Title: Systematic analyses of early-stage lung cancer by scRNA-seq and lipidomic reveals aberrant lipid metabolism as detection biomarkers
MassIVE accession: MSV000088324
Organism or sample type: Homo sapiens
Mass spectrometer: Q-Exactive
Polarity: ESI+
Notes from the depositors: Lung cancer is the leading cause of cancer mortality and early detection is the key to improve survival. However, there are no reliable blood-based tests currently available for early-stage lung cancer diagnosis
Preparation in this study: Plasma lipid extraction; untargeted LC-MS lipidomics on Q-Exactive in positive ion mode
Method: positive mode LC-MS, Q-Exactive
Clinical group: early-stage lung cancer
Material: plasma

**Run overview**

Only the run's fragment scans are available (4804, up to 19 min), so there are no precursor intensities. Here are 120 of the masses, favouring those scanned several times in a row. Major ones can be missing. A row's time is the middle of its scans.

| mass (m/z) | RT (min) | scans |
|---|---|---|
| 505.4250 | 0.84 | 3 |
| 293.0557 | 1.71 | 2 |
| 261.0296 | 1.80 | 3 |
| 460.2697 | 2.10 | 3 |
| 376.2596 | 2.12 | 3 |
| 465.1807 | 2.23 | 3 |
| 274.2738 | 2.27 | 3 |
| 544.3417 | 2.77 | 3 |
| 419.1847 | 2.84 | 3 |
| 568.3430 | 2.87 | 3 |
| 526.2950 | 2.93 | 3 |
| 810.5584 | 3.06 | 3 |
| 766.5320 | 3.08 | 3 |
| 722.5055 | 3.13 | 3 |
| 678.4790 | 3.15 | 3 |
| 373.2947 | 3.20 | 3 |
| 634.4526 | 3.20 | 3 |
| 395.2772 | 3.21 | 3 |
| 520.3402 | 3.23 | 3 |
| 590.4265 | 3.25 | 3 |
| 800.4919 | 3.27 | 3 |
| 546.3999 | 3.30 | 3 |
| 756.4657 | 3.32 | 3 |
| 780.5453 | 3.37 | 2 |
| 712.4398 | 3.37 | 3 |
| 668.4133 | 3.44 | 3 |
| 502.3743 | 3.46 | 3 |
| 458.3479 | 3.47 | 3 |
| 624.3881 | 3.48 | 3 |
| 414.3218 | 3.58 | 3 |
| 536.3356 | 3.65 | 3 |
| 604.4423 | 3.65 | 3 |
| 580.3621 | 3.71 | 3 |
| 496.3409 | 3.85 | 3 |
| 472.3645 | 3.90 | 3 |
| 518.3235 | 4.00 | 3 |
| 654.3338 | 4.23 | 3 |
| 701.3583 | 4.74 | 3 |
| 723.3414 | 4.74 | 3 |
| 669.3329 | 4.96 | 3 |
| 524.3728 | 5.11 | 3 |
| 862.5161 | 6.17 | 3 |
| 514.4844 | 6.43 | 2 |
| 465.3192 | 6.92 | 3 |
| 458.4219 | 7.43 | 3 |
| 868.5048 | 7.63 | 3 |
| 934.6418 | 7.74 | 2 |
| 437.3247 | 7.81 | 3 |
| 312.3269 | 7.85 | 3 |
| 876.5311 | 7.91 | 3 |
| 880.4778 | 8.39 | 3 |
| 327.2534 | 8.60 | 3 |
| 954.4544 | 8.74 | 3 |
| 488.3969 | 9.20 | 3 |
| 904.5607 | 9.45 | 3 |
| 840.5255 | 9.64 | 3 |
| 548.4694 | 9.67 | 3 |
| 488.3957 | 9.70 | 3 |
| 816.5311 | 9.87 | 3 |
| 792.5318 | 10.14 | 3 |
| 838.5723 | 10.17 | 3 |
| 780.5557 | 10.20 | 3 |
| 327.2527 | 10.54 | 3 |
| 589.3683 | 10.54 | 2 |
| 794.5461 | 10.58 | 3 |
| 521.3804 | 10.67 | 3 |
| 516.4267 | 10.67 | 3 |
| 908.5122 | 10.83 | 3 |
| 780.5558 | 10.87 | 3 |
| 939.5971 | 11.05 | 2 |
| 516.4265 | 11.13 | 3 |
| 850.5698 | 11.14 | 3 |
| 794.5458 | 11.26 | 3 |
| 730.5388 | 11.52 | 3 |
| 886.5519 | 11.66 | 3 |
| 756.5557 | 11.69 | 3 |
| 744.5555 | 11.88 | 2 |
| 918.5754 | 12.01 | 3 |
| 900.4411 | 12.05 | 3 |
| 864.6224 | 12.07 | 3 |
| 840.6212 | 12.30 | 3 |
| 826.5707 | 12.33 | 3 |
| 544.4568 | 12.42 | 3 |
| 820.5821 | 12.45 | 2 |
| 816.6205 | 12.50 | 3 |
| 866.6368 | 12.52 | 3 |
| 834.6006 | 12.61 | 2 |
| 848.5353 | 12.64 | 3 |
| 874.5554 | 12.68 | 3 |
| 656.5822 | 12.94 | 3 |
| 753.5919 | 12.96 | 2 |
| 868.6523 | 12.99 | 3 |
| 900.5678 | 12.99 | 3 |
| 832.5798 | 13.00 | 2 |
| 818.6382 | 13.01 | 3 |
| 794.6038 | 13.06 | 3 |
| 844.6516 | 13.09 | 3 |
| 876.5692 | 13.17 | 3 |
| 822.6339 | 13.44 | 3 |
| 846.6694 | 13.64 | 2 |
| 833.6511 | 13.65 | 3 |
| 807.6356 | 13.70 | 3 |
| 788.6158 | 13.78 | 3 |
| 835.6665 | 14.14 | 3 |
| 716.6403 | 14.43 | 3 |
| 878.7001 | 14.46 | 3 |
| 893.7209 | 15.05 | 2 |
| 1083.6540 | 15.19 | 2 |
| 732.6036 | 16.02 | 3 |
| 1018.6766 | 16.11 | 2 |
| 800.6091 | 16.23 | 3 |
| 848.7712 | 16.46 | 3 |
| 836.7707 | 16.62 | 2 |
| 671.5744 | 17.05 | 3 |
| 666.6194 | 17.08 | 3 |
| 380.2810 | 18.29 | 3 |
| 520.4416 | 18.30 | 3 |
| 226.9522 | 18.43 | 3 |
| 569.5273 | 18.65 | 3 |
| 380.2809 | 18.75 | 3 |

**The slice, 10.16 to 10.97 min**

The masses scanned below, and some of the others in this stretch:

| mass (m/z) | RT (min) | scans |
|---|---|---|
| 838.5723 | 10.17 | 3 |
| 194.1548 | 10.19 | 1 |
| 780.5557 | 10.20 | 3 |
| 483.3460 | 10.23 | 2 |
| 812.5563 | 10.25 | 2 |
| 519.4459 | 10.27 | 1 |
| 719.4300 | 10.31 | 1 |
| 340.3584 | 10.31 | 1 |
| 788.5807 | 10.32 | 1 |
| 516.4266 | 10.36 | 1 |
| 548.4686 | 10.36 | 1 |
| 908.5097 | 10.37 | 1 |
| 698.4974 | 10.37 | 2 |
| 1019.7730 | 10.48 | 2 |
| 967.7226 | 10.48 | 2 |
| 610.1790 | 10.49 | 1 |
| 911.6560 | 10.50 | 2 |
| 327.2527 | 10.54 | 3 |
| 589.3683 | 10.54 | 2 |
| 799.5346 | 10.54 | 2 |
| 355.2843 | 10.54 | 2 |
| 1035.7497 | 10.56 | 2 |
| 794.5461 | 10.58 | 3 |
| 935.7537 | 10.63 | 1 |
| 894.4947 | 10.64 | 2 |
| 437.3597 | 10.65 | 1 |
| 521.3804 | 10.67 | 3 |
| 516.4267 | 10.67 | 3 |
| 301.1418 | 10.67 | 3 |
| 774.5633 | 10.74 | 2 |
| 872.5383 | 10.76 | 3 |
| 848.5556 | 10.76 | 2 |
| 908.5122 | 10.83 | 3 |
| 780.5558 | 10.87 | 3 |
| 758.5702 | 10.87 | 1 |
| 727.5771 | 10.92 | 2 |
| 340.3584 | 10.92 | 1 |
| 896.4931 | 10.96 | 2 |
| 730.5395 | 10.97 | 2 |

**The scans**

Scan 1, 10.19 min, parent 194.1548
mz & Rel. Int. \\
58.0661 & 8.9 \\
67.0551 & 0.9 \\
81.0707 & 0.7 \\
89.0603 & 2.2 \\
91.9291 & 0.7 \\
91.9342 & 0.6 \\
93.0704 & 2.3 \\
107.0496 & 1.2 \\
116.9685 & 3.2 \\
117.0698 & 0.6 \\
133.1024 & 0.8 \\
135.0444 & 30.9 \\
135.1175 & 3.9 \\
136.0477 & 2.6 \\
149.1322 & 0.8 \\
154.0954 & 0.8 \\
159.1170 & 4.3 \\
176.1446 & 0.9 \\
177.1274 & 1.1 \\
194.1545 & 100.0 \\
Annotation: Likely formula C12H19NO ([M+H]+, ion C12H20NO+).

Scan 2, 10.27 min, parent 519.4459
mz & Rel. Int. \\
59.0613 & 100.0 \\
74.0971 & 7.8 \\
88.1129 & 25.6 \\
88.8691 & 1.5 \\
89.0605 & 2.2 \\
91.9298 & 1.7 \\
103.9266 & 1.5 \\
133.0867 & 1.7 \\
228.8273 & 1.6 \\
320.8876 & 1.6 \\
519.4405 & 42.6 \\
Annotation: Fragments with one fitting formula: 88.1129 C5H14N+, 74.0971 C4H12N+, 59.0613 C2H7N2+.

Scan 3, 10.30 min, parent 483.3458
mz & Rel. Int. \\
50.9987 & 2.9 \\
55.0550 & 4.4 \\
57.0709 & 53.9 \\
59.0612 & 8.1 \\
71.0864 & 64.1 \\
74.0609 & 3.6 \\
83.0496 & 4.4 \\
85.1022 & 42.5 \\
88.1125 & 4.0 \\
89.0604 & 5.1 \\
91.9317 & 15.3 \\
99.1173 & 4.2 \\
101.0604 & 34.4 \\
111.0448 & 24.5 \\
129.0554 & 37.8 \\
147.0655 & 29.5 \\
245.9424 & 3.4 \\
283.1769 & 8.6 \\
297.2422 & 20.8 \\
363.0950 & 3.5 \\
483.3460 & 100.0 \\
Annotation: [M+Na]+ of C29H48O4; a weak lead is 2-O-(8-methylnonyl) 1-O-undecyl benzene-1,2-dicarboxylate, CCCCCCCCCCCOC(=O)c1ccccc1C(=O)OCCCCCCCC(C)C or something close to it. This ion alone may not settle the call.
Assigned peaks:
- 55.0550 C4H7+
- 57.0709 C4H9+
- 71.0864 C5H11+
- 83.0496 C5H7O+
- 85.1022 C6H13+
- 99.1173 C7H15+
- 101.0604 C5H9O2+
- 111.0448 C6H7O2+
- 129.0554 C6H9O3+
- 147.0655 C6H11O4+
- 483.3460 precursor

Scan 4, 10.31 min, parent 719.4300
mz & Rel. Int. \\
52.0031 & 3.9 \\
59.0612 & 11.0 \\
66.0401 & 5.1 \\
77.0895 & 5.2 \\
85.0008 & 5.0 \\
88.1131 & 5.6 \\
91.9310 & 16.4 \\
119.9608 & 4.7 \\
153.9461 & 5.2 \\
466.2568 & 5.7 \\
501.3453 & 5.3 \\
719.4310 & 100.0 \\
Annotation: Tentative composition C42H64KO7+. This ion alone may not settle the call.

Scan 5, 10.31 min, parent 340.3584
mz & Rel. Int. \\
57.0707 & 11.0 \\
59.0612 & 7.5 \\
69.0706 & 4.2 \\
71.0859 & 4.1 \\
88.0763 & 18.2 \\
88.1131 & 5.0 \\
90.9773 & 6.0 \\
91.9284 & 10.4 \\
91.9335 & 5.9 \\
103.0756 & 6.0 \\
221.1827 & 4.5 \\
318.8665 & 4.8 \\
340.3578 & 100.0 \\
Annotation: Likely formula C22H45NO ([M+H]+, ion C22H46NO+).

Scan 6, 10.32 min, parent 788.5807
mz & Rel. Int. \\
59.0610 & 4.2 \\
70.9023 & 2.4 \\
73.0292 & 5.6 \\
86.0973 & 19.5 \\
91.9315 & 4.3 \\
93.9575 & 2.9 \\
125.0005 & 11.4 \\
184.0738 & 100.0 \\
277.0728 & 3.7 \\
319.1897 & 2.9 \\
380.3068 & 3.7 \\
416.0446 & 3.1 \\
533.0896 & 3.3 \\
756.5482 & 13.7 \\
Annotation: Tentative composition C43H83NO9P+.
Assigned peaks:
- 73.0292 C3H5O2+
- 86.0973 C5H12N+
- 125.0005 C2H6O4P+
- 184.0738 C5H15NO4P+

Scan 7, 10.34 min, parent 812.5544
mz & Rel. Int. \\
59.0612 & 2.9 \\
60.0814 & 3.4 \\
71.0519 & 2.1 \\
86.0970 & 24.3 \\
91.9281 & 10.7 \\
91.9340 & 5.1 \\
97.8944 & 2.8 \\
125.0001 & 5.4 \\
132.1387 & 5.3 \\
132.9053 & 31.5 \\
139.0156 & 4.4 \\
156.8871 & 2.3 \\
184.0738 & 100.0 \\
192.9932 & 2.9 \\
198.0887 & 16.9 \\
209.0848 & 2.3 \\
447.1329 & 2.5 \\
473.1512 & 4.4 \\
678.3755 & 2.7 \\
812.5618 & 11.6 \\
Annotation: Fragments with one fitting formula: 132.1387 C7H18NO+, 86.0970 C5H12N+.

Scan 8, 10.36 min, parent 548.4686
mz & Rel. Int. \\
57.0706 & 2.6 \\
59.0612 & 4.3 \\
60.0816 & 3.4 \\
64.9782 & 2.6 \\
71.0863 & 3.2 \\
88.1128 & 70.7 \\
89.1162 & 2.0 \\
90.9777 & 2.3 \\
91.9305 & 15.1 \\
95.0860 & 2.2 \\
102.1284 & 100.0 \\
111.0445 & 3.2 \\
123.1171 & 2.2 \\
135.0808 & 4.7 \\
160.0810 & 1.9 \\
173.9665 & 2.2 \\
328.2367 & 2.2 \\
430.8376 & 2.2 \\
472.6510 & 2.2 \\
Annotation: Fragments with one fitting formula: 102.1284 C6H16N+, 88.1128 C5H14N+. Tentative formulas, best first: C34H62NO4+, score 0.71.

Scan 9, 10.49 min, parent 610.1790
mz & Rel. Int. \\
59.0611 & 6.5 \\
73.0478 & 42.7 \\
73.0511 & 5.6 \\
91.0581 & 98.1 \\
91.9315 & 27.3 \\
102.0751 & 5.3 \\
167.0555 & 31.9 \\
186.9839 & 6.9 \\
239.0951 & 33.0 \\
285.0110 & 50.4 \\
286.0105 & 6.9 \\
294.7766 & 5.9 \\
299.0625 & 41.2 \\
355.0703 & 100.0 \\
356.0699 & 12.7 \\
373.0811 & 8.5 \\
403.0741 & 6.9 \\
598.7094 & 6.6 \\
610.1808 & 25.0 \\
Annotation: Likely siloxane background ion.

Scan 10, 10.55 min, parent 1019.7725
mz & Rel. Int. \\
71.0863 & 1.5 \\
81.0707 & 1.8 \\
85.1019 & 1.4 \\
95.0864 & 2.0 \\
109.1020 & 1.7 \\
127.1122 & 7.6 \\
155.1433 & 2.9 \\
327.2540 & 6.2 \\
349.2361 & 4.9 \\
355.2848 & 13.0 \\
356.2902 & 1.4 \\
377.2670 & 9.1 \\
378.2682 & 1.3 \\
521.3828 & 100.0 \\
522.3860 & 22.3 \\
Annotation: Composition C58H108NaO12+; not identified further. Much of the strong signal is not assigned to this ion.

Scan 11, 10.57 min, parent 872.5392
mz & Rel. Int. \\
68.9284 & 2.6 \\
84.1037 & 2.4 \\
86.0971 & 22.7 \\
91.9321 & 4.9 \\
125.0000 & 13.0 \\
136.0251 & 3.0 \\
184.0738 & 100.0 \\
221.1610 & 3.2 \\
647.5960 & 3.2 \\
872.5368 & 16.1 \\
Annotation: Tentative composition C47H80NNaO10P+. This ion alone may not settle the call.
Assigned peaks:
- 86.0971 C5H12N+
- 872.5368 precursor

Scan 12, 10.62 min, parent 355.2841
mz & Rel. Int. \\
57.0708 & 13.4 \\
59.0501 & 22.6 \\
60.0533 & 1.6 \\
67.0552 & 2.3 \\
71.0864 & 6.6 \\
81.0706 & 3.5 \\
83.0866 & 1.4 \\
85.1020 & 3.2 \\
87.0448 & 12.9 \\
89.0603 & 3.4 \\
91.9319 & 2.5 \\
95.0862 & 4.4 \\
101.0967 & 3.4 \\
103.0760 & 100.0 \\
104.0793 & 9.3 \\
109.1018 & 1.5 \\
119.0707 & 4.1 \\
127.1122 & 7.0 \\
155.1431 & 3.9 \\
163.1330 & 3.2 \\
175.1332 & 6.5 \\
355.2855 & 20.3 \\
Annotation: Composition C21H39O4+; not identified further. This scan alone may not settle the call.
Assigned peaks:
- 57.0708 C4H9+
- 59.0501 C3H7O+
- 71.0864 C5H11+
- 87.0448 C4H7O2+
- 95.0862 C7H11+
- 103.0760 C5H11O2+
- 119.0707 C5H11O3+
- 127.1122 C8H15O+
- 175.1332 C9H19O3+
- 355.2855 precursor

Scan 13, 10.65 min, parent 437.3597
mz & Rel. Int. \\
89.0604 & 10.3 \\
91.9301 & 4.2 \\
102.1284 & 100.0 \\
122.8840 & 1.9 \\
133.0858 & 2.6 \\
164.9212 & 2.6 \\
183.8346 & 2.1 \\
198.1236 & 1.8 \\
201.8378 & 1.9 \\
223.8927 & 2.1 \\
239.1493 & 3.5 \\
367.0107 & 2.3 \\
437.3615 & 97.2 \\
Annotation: Fragments with one fitting formula: 102.1284 C6H16N+, 89.0604 C4H9O2+.

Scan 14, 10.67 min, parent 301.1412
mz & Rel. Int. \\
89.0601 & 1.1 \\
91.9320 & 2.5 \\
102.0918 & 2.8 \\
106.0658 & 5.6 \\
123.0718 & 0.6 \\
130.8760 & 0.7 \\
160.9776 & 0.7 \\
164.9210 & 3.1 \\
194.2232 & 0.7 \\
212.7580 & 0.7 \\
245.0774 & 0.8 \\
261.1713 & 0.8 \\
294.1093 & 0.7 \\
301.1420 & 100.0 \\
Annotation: Fragments with one fitting formula: 106.0658 C7H8N+, 89.0601 C4H9O2+.

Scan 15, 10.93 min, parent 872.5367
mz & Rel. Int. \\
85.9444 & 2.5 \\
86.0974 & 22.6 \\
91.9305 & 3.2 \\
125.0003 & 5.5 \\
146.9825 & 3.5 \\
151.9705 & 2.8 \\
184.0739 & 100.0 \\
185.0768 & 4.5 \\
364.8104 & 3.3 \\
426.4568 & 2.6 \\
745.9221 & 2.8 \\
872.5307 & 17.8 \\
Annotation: Tentative composition C47H80NNaO10P+. This ion alone may not settle the call.
Assigned peaks:
- 86.0974 C5H12N+

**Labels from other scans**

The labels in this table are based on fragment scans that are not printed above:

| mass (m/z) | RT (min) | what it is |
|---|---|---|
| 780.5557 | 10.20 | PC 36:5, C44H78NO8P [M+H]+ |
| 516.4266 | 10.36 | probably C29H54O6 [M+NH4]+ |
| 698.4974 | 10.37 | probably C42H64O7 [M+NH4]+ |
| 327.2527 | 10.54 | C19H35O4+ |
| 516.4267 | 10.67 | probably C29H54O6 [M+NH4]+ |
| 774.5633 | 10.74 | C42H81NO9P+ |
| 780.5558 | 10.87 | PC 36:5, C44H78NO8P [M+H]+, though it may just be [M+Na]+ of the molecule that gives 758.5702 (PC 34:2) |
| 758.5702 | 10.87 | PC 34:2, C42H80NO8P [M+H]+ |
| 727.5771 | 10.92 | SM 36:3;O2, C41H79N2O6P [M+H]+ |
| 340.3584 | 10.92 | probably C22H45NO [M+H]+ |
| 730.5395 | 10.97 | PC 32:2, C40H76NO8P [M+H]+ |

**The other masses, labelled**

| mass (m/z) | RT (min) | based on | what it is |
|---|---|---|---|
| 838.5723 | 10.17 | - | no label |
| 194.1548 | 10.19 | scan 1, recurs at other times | probably C12H19NO [M+H]+ (perhaps background, or a peak's tail) |
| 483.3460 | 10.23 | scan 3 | tentatively 2-O-(8-methylnonyl) 1-O-undecyl benzene-1,2-dicarboxylate or an isomer, C29H48O4 [M+Na]+, usually a lab contaminant |
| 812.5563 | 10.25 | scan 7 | no label |
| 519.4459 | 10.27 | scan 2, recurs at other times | no label (perhaps background, or a peak's tail) |
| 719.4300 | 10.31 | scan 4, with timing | probably [M+K]+ of the molecule that gives 698.4974 (C42H64O7) |
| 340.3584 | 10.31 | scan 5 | probably C22H45NO [M+H]+ |
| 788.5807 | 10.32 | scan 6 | tentatively C43H83NO9P+ |
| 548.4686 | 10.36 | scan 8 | no label |
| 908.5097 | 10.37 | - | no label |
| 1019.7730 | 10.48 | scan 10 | probably C58H108NaO12+ (the spectrum may be mixed) |
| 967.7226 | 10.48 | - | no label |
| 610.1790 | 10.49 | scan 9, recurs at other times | probably a siloxane background ion (perhaps background, or a peak's tail) |
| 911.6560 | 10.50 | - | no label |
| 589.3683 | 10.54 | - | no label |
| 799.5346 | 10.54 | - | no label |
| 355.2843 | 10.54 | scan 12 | probably C21H39O4+ |
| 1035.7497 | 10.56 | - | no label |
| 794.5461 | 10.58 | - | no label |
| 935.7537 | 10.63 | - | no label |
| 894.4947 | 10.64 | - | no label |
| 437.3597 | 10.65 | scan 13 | no label |
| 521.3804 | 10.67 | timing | probably [M+Na]+ of the molecule that gives 516.4267 (C29H54O6) |
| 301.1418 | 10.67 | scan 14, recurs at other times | no label (perhaps background, or a peak's tail) |
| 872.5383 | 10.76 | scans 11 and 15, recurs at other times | tentatively C47H80NNaO10P+ (perhaps background, or a peak's tail) |
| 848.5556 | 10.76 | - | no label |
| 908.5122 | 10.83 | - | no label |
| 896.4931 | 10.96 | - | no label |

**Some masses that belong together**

- At 10.37 min, 2 masses probably come from one molecule, C42H64O7: 698.4974 [M+NH4]+ and 719.4300 [M+K]+.
- At 10.67 min, 2 masses probably come from one molecule, C29H54O6: 516.4267 [M+NH4]+ and 521.3804 [M+Na]+.